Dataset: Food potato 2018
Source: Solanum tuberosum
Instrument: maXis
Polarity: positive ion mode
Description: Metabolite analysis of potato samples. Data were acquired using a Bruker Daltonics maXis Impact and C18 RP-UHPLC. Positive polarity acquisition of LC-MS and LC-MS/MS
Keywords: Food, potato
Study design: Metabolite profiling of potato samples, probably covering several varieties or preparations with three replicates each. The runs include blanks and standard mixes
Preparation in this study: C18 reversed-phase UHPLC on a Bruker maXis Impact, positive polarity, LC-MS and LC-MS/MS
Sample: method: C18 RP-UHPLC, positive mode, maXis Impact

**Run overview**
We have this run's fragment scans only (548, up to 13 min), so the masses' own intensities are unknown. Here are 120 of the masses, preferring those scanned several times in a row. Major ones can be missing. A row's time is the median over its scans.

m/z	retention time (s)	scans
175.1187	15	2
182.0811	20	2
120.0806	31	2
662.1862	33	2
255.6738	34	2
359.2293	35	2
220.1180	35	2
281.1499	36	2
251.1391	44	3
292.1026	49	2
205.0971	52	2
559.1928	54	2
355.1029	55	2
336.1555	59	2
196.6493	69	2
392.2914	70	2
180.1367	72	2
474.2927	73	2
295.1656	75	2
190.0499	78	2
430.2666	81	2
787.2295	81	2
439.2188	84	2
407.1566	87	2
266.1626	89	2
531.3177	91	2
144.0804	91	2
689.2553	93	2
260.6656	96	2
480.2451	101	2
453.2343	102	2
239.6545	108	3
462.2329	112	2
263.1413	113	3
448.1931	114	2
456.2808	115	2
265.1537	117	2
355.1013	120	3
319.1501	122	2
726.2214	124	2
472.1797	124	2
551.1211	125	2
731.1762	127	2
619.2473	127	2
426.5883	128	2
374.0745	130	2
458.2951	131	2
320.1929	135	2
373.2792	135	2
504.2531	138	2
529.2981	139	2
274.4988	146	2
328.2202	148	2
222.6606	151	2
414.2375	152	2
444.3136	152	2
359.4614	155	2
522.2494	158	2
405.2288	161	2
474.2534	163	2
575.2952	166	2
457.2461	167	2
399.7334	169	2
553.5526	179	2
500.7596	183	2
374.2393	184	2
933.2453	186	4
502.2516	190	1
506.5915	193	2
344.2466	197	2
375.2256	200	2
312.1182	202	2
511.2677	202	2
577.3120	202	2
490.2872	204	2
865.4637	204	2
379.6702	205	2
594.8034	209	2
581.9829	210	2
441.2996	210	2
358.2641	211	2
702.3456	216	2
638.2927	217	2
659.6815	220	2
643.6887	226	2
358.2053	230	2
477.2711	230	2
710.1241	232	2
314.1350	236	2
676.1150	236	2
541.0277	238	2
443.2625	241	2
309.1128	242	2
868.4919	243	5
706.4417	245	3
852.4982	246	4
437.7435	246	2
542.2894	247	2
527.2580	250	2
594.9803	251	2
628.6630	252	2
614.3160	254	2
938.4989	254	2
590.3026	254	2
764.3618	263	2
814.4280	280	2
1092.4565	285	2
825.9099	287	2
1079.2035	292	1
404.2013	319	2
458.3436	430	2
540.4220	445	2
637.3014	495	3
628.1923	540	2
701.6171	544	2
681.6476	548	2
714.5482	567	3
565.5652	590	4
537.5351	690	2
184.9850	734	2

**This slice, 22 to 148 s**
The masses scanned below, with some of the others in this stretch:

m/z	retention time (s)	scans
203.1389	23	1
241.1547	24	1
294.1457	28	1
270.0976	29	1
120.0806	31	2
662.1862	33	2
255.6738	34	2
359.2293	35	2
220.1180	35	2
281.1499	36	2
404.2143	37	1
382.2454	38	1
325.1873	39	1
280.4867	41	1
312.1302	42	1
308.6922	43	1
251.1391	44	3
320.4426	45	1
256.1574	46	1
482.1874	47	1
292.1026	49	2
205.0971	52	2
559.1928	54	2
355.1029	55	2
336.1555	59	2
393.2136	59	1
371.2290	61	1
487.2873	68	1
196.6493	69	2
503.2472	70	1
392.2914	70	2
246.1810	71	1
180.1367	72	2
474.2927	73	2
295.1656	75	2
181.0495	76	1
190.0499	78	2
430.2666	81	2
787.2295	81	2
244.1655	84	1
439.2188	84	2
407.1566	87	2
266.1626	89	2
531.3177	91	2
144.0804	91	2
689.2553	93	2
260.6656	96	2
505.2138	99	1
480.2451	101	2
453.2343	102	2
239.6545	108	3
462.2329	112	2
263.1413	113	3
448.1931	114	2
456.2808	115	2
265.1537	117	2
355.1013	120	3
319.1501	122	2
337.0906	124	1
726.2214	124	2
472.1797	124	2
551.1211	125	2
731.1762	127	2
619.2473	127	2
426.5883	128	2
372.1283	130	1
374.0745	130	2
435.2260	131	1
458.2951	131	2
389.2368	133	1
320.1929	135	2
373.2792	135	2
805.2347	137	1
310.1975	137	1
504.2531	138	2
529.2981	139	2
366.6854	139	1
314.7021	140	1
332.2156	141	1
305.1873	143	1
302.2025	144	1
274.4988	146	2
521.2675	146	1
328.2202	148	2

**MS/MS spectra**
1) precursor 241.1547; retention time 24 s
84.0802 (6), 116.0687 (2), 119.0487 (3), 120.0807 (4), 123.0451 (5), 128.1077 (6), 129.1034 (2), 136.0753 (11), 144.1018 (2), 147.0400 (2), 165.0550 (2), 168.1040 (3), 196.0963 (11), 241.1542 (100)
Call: Fragments: 196.0963 C10H14NO3+, 128.1077 C7H14NO+. Ion formula C12H21N2O3+; adduct and structure open.

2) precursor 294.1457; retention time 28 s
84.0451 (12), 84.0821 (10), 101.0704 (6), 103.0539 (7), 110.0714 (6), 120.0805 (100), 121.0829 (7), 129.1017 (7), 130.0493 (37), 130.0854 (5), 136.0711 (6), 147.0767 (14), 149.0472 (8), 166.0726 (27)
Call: Level 3: C14H19N3O4 | [M+H]+ | Phe-Gln or isomer | NC(=O)CCC(NC(=O)C(N)Cc1ccccc1)C(=O)O

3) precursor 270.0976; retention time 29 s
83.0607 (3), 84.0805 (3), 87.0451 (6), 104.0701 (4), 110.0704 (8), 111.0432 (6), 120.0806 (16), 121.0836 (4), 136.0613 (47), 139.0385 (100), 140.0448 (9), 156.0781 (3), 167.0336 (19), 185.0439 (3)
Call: C12H16NO6+; most likely C12H15NO6 as [M+H]+. No structure assigned.

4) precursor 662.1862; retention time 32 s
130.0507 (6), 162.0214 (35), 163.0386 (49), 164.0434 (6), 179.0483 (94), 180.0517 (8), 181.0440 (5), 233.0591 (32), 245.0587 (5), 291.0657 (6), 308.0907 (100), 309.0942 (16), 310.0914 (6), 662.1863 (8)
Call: Ion formula C26H36N3O15S+; adduct and structure open.

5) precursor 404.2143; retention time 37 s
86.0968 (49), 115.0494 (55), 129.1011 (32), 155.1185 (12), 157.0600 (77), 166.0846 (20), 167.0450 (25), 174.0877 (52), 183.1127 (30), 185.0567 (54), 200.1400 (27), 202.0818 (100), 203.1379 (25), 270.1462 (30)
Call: Peaks explained: 202.0818 C7H12N3O4+, 183.1127 C9H15N2O2+, 174.0877 C6H12N3O3+, 157.0600 C6H9N2O3+, 115.0494 C4H7N2O2+, 86.0968 C5H12N+. C16H30N5O7+; most likely C16H29N5O7 as [M+H]+. No structure assigned.
Ranked candidates for C16H29N5O7 [M+H]+: CC(C)CC(NC(=O)C(CC(N)=O)NC(=O)C(N)CO)C(=O)NC(C)C(=O)O (in silico), p=0.12 | CCC(C)C(NC(=O)C(CC(N)=O)NC(=O)C(N)CO)C(=O)NC(C)C(=O)O (in silico), p=0.04 | none of these, p=0.84

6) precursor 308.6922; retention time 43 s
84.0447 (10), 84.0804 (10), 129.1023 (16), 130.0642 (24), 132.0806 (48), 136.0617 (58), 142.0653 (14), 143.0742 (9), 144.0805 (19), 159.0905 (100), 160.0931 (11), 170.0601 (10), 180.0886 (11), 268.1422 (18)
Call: Small ions: 84.0804 C5H10N+, 84.0447 C4H6NO+. No formula scored well. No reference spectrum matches.

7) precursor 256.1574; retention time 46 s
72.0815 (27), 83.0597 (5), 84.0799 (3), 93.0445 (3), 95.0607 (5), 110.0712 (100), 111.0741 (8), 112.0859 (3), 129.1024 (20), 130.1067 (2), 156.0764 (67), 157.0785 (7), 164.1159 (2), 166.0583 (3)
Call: Small ions: 95.0607 C5H7N2+, 72.0815 C4H10N+. No formula scored well. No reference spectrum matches.

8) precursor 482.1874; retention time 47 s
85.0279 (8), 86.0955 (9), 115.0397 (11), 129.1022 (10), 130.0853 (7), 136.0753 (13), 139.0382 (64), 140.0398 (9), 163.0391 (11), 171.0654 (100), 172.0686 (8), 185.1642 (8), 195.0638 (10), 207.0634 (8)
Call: C19H32NO13+; most likely C19H28O13 as [M+NH4]+. No structure assigned.

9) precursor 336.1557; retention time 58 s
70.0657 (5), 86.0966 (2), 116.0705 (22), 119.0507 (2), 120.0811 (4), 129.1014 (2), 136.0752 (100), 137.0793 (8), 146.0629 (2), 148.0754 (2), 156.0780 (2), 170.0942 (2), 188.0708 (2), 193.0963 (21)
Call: Fragments: 193.0963 C10H13N2O2+, 148.0754 C9H10NO+, 116.0705 C5H10NO2+, 86.0966 C5H12N+, 70.0657 C4H8N+. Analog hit: tyrosyl-proline | NC(Cc1ccc(O)cc1)C(=O)N1CCCC1C(=O)O | [M+H]+ | delta +57.0215 | +C2H3NO. Formula C16H21N3O5, [M+H]+. The scaffold is a hypothesis.

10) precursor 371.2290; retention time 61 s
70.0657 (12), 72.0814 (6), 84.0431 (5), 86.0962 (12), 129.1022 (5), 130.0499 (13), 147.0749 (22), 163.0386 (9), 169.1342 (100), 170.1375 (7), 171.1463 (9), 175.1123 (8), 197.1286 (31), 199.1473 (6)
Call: C17H31N4O5+; most likely C17H30N4O5 as [M+H]+. No structure assigned.
Ranked candidates for C17H30N4O5 [M+H]+: CC(C)C(NC(=O)C1CCCN1)C(=O)NC(C(=O)NCC(=O)O)C(C)C (in silico), p=0.09 | CC(C)C(NC(=O)CNC(=O)C(NC(=O)C1CCCN1)C(C)C)C(=O)O (in silico), p=0.04 | none of these, p=0.87

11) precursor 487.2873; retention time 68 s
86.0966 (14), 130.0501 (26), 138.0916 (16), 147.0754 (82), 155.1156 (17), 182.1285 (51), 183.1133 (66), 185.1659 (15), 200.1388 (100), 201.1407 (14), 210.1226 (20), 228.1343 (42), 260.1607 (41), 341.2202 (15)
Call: C21H39N6O7+; most likely C21H38N6O7 as [M+H]+. No structure assigned. Likely class: Polypeptides.
Ranked candidates for C21H38N6O7 [M+H]+: CC(C)CC(NC(=O)C(NC(=O)C(N)CCC(N)=O)C(C)C)C(=O)NC(CCC(N)=O)C(=O)O (in silico), p=0.11 | CCC(C)C(NC(=O)C(NC(=O)C(N)CCC(N)=O)C(C)C)C(=O)NC(CCC(N)=O)C(=O)O (in silico), p=0.04 | none of these, p=0.85

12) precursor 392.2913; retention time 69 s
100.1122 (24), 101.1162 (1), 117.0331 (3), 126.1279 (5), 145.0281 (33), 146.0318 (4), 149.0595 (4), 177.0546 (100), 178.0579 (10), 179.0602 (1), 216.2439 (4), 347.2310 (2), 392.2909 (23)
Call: C22H38N3O3+; most likely C22H37N3O3 as [M+H]+. No structure assigned.
Ranked candidates for C22H37N3O3 [M+H]+: COc1cc(C=CC(=O)N(CCCCN(C)C)CCCCN(C)C)ccc1O (in silico), p=0.21 | none of these, p=0.79

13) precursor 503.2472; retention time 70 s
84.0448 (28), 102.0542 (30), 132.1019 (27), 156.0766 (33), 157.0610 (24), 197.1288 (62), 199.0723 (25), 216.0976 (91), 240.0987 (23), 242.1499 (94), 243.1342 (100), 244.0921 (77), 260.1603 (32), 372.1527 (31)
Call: Assigned ions: 260.1603 C11H22N3O4+, 244.0921 C9H14N3O5+, 242.1499 C11H20N3O3+, 216.0976 C8H14N3O4+, 197.1288 C10H17N2O2+, 156.0766 C6H10N3O2+. C20H35N6O9+; most likely C20H34N6O9 as [M+H]+. No structure assigned.

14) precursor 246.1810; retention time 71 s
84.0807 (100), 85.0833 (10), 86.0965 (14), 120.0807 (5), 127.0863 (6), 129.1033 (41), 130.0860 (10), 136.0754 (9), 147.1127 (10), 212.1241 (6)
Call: C11H24N3O3+; most likely C11H23N3O3 as [M+H]+. No structure assigned.

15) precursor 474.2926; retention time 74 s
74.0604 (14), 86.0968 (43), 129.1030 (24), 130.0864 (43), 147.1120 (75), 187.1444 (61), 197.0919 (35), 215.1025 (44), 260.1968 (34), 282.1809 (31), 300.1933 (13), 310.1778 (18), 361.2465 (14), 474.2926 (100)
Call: C21H40N5O7+; most likely C21H39N5O7 as [M+H]+. No structure assigned.
Ranked candidates for C21H39N5O7 [M+H]+: CC(=O)NC(C)C(=O)NC(C(=O)NC(CC(C)C)C(=O)NC(CCCCN)C(=O)O)C(C)O (in silico), p=0.13 | none of these, p=0.87

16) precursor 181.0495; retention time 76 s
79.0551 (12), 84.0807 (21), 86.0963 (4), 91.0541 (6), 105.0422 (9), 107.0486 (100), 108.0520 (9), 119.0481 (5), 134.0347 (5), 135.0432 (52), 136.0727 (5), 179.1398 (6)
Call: Peaks explained: 135.0432 C8H7O2+, 107.0486 C7H7O+. Precursor ion composition C9H9O4+; no structure assigned.

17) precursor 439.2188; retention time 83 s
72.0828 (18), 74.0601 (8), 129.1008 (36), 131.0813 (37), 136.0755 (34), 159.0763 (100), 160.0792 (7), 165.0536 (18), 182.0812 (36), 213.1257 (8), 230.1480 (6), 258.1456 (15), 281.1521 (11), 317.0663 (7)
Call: Assigned ions: 182.0812 C9H12NO3+, 159.0763 C6H11N2O3+, 131.0813 C5H11N2O2+. C20H31N4O7+; most likely C20H30N4O7 as [M+H]+. No structure assigned. Likely class: Polypeptides.
Ranked candidates for C20H30N4O7 [M+H]+: CC(C)C(NC(=O)CNC(=O)C(N)C(C)O)C(=O)NC(Cc1ccc(O)cc1)C(=O)O (in silico), p=0.18 | none of these, p=0.82

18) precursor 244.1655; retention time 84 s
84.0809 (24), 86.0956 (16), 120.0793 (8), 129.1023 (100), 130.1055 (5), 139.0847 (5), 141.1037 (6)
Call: Fragment formulas: 86.0956 C5H12N+, 84.0809 C5H10N+. C11H22N3O3+; most likely C11H21N3O3 as [M+H]+. No structure assigned.

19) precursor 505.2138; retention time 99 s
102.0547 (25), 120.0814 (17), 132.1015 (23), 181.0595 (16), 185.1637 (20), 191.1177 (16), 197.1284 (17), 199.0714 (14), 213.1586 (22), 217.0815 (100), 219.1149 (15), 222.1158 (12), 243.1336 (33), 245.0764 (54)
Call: C20H33N4O11+; most likely C20H32N4O11 as [M+H]+. No structure assigned. Likely class: Polypeptides.
Ranked candidates for C20H32N4O11 [M+H]+: CC(C)CC(NC(=O)C(CCC(=O)O)NC(=O)C(CCC(=O)O)NC(=O)C(N)CC(=O)O)C(=O)O (in silico), p=0.08 | CCC(C)C(NC(=O)C(CCC(=O)O)NC(=O)C(CCC(=O)O)NC(=O)C(N)CC(=O)O)C(=O)O (in silico), p=0.04 | none of these, p=0.88

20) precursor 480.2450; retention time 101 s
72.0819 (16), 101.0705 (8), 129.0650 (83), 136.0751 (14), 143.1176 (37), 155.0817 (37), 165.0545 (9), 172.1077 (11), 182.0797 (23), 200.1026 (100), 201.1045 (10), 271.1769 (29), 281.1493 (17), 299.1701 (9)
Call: C22H34N5O7+; most likely C22H33N5O7 as [M+H]+. No structure assigned.
Ranked candidates for C22H33N5O7 [M+H]+: CC(N)C(=O)NCC(=O)NC(C)C(=O)NC(C(=O)NC(Cc1ccc(O)cc1)C(=O)O)C(C)C (in silico), p=0.13 | CC(NC(=O)C(N)CCC(N)=O)C(=O)NC(C(=O)NC(Cc1ccc(O)cc1)C(=O)O)C(C)C (in silico), p=0.04 | none of these, p=0.83

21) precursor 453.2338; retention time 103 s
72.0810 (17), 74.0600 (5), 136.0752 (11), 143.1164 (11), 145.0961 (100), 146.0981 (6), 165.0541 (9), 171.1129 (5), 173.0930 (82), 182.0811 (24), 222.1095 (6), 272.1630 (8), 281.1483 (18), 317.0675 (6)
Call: Assigned product ions: 281.1483 C14H21N2O4+, 182.0811 C9H12NO3+, 145.0961 C6H13N2O2+. C21H33N4O7+; most likely C21H32N4O7 as [M+H]+. No structure assigned.
Ranked candidates for C21H32N4O7 [M+H]+: CC(NC(=O)C(N)C(C)O)C(=O)NC(C(=O)NC(Cc1ccc(O)cc1)C(=O)O)C(C)C (in silico), p=0.20 | none of these, p=0.80

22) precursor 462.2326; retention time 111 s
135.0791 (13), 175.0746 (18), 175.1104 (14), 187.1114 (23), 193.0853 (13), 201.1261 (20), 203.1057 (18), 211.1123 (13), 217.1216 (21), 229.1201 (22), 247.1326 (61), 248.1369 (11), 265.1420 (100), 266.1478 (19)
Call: [M+NH4]+ of C21H32O10; a weak lead is dihydrophaseic acid 4-O-glucoside, CC(C=CC1(O)C2(C)COC1(C)CC(OC1OC(CO)C(O)C(O)C1O)C2)=CC(=O)O or something close to it. Likely class: Prenol lipids.
Ranked candidates for C21H32O10 [M+NH4]+: dihydrophaseic acid 4-O-glucoside, CC(C=CC1(O)C2(C)COC1(C)CC(OC1OC(CO)C(O)C(O)C1O)C2)=CC(=O)O, p=0.42 | CC1C2(OC3OC(CO)C(O)C(O)C3O)CC34CC(=O)OC3(CC(O)C4C)C1(C)CO2, p=0.11 | none of these, p=0.47

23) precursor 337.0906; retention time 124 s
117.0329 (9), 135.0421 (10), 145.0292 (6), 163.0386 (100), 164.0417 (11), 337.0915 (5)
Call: Fragment formulas: 163.0386 C9H7O3+, 145.0292 C9H5O2+, 117.0329 C8H5O+. C16H17O8+; most likely C16H16O8 as [M+H]+. No structure assigned. Likely class: Cinnamic acids and derivatives.
Ranked candidates for C16H16O8 [M+H]+: Dactylifric acid, O=C(C=Cc1ccc(O)c(O)c1)OC1C=C(C(=O)O)CC(O)C1O, p=0.14 | 3-Caffeoylquinic acid lactone, O=C(C=Cc1ccc(O)c(O)c1)OC1CC2(O)CC(OC2=O)C1O, p=0.09 | 4-o-caffeoylshikimic acid, O=C(C=Cc1ccc(O)c(O)c1)OC1C(O)C=C(C(=O)O)CC1O, p=0.07 | O=C(C=Cc1ccc(O)c(O)c1)OC12CC(O)C(O)C(C1)OC2=O, p=0.05 | none of these, p=0.65

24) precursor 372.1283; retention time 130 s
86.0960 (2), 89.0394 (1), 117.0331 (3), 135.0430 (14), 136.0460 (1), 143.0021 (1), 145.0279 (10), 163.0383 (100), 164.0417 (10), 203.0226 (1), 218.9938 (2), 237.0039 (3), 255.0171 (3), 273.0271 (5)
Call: C16H22NO9+; most likely C16H18O9 as [M+NH4]+. No structure assigned. Likely class: Cinnamic acids and derivatives.

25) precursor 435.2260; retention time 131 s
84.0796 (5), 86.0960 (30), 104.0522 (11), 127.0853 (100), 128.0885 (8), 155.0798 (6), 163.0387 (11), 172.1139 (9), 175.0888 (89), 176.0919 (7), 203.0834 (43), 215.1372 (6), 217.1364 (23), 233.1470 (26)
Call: Assigned product ions: 175.0888 C7H15N2OS+, 127.0853 C6H11N2O+. C18H35N4O6S+; most likely C18H34N4O6S as [M+H]+. No structure assigned.
Ranked candidates for C18H34N4O6S [M+H]+: CSCCC(NC(=O)C(C)N)C(=O)NC(CC(C)C)C(=O)NC(C(=O)O)C(C)O (in silico), p=0.09 | CCC(C)C(NC(=O)C(CCSC)NC(=O)C(C)N)C(=O)NC(C(=O)O)C(C)O (in silico), p=0.04 | none of these, p=0.87

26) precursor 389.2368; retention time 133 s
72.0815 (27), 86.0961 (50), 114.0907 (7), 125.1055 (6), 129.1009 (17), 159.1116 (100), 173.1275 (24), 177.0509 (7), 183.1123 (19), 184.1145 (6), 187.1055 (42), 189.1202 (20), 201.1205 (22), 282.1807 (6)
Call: Assigned ions: 159.1116 C7H15N2O2+, 86.0961 C5H12N+. C17H33N4O6+; most likely C17H32N4O6 as [M+H]+. No structure assigned. Likely class: Polypeptides.
Ranked candidates for C17H32N4O6 [M+H]+: CCC(C)C(NC(=O)C(N)CO)C(=O)NC(C(=O)NC(C)C(=O)O)C(C)C, p=0.10 | CC(C)CC(N)C(=O)NC(CO)C(=O)NC(C(=O)NC(C)C(=O)O)C(C)C (in silico), p=0.05 | CCC(C)C(N)C(=O)NC(CO)C(=O)NC(C(=O)NC(C)C(=O)O)C(C)C (in silico), p=0.03 | none of these, p=0.82

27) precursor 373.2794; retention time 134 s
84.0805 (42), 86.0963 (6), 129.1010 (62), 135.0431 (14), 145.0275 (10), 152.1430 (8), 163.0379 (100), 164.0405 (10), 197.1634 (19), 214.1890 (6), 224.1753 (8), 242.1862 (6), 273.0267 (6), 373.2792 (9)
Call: Assigned product ions: 197.1634 C11H21N2O+, 163.0379 C9H7O3+, 152.1430 C10H18N+, 145.0275 C9H5O2+, 135.0431 C8H7O2+, 84.0805 C5H10N+. C18H37N4O4+; most likely C18H36N4O4 as [M+H]+. No structure assigned.

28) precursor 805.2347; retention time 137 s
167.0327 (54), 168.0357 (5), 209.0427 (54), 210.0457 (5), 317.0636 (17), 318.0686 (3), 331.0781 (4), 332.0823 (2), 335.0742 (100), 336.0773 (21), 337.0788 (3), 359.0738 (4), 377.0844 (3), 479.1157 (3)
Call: Fragment formulas: 335.0742 C16H15O8+, 209.0427 C10H9O5+, 167.0327 C8H7O4+. C34H45O22+; most likely C34H44O22 as [M+H]+. No structure assigned.

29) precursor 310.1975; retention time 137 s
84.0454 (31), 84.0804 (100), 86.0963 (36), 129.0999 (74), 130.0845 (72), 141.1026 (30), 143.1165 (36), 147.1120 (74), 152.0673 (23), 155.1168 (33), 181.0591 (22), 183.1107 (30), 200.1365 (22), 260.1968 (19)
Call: Small ions: 147.1120 C6H15N2O2+, 141.1026 C7H13N2O+, 86.0963 C5H12N+, 84.0804 C5H10N+, 84.0454 C4H6NO+. No formula scored well. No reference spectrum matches.

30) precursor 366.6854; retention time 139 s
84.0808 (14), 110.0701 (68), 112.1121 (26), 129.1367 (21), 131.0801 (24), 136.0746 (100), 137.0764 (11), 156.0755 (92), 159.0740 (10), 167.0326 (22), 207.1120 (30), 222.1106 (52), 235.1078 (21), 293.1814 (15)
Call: Small ions: 131.0801 C5H11N2O2+, 112.1121 C7H14N+, 84.0808 C5H10N+. No formula scored well. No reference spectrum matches.

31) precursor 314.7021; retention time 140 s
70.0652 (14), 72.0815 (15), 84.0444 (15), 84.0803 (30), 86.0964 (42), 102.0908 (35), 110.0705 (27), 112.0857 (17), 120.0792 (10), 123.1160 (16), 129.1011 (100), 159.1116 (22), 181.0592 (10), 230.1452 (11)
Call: Small ions: 86.0964 C5H12N+, 84.0803 C5H10N+, 84.0444 C4H6NO+, 72.0815 C4H10N+, 70.0652 C4H8N+. No formula scored well. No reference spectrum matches.

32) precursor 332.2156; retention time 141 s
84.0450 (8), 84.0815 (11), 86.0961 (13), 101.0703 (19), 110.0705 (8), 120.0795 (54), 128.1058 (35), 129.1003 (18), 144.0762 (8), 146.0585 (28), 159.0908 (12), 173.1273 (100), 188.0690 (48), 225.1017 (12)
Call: C15H30N3O5+; most likely C15H29N3O5 as [M+H]+. No structure assigned.
Ranked candidates for C15H29N3O5 [M+H]+: Thr-Val-Leu, CC(C)CC(NC(=O)C(NC(=O)C(N)C(C)O)C(C)C)C(=O)O, p=0.13 | Thr-Val-Ile, CCC(C)C(NC(=O)C(NC(=O)C(N)C(C)O)C(C)C)C(=O)O, p=0.07 | none of these, p=0.80

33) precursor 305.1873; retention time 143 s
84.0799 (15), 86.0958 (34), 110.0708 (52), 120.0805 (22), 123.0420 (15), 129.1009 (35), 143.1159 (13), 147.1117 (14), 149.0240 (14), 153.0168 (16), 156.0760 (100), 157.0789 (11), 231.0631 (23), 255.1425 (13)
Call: Small ions: 147.1117 C6H15N2O2+, 86.0958 C5H12N+, 84.0799 C5H10N+. No formula scored well. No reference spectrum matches.

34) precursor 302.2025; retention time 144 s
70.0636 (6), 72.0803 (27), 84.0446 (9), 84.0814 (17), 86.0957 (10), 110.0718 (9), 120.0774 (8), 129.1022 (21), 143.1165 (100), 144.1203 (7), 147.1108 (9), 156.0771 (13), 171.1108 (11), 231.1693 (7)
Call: Small ions: 86.0957 C5H12N+, 84.0814 C5H10N+, 84.0446 C4H6NO+, 72.0803 C4H10N+. No formula scored well. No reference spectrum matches.

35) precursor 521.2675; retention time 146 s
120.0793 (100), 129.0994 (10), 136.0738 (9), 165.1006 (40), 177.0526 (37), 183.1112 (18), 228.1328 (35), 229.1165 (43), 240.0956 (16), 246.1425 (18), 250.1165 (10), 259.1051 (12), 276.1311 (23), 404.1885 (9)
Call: Fragment formulas: 404.1885 C19H26N5O5+, 229.1165 C10H17N2O4+, 228.1328 C10H18N3O3+, 183.1112 C9H15N2O2+. C24H37N6O7+; most likely C24H36N6O7 as [M+H]+. No structure assigned. Likely class: Polypeptides.
Ranked candidates for C24H36N6O7 [M+H]+: CC(C)C(NC(=O)C(CCC(N)=O)NC(=O)C(CCC(N)=O)NC(=O)C(N)Cc1ccccc1)C(=O)O (in silico), p=0.23 | none of these, p=0.77

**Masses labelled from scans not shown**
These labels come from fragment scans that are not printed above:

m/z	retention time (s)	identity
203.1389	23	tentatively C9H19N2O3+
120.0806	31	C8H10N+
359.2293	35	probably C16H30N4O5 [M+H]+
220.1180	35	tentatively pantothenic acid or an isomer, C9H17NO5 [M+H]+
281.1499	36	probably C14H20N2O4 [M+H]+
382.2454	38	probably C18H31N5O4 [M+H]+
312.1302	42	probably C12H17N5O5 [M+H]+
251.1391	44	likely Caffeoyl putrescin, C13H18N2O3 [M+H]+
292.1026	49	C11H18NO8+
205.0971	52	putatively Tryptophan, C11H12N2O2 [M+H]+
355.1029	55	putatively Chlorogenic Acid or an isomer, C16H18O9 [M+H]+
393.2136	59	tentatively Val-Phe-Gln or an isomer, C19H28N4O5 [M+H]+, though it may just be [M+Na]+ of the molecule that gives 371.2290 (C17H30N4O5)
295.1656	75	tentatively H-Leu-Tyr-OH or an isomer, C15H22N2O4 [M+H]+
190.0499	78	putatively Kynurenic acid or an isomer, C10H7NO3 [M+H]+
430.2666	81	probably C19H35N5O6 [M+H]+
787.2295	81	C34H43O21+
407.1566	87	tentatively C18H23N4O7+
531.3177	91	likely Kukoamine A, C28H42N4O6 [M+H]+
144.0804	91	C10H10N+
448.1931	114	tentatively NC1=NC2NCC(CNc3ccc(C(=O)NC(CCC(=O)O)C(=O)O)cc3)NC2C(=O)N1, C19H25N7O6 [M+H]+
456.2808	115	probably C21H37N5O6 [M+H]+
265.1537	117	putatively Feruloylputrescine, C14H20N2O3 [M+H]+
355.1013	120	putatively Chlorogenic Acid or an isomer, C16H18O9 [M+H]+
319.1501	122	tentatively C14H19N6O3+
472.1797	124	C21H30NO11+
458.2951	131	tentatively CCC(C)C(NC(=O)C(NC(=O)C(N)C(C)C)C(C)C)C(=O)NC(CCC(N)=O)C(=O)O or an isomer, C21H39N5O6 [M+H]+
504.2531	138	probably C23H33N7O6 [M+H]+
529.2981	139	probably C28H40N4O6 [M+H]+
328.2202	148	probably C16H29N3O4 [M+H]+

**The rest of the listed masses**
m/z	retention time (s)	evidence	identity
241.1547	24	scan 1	C12H21N2O3+
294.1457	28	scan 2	tentatively Phe-Gln or an isomer, C14H19N3O4 [M+H]+
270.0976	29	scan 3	probably C12H15NO6 [M+H]+
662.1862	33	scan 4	C26H36N3O15S+
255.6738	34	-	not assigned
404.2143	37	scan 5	probably C16H29N5O7 [M+H]+
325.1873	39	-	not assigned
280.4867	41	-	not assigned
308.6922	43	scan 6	not assigned
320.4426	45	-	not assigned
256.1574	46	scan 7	not assigned
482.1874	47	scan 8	probably C19H28O13 [M+NH4]+
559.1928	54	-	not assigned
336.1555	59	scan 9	probably C16H21N3O5 [M+H]+
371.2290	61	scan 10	probably C17H30N4O5 [M+H]+
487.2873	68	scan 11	probably C21H38N6O7 [M+H]+
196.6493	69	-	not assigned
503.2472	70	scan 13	probably C20H34N6O9 [M+H]+
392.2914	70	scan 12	probably C22H37N3O3 [M+H]+
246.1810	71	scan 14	probably C11H23N3O3 [M+H]+
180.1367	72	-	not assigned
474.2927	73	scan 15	probably C21H39N5O7 [M+H]+
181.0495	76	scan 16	C9H9O4+
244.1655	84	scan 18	probably C11H21N3O3 [M+H]+
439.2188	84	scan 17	probably C20H30N4O7 [M+H]+
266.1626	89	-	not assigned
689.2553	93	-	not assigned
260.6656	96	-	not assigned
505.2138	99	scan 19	probably C20H32N4O11 [M+H]+
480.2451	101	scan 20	probably C22H33N5O7 [M+H]+
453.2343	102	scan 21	probably C21H32N4O7 [M+H]+
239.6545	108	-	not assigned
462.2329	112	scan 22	tentatively dihydrophaseic acid 4-O-glucoside or an isomer, C21H32O10 [M+NH4]+
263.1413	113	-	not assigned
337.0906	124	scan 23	probably C16H16O8 [M+H]+
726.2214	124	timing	probably [2M+NH4]+ of the molecule that gives 355.1013 (putatively Chlorogenic Acid or an isomer)
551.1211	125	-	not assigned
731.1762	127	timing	probably [2M+Na]+ of the molecule that gives 372.1283 (C16H18O9)
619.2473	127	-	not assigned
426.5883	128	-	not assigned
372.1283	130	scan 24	probably C16H18O9 [M+NH4]+
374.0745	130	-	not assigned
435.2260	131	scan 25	probably C18H34N4O6S [M+H]+
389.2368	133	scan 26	probably C17H32N4O6 [M+H]+
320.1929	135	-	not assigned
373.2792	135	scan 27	probably C18H36N4O4 [M+H]+
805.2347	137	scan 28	probably C34H44O22 [M+H]+
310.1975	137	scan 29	not assigned
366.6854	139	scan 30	not assigned
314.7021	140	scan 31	not assigned
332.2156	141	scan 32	probably C15H29N3O5 [M+H]+
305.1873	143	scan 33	not assigned
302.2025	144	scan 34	not assigned
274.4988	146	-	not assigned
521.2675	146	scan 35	probably C24H36N6O7 [M+H]+

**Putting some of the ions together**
- At 120 s, 2 masses probably come from one molecule, putatively Chlorogenic Acid or an isomer (C16H18O9): 355.1013 [M+H]+ and 726.2214 [2M+NH4]+.
- At 130 s, 2 masses probably come from one molecule, C16H18O9: 372.1283 [M+NH4]+ and 731.1762 [2M+Na]+.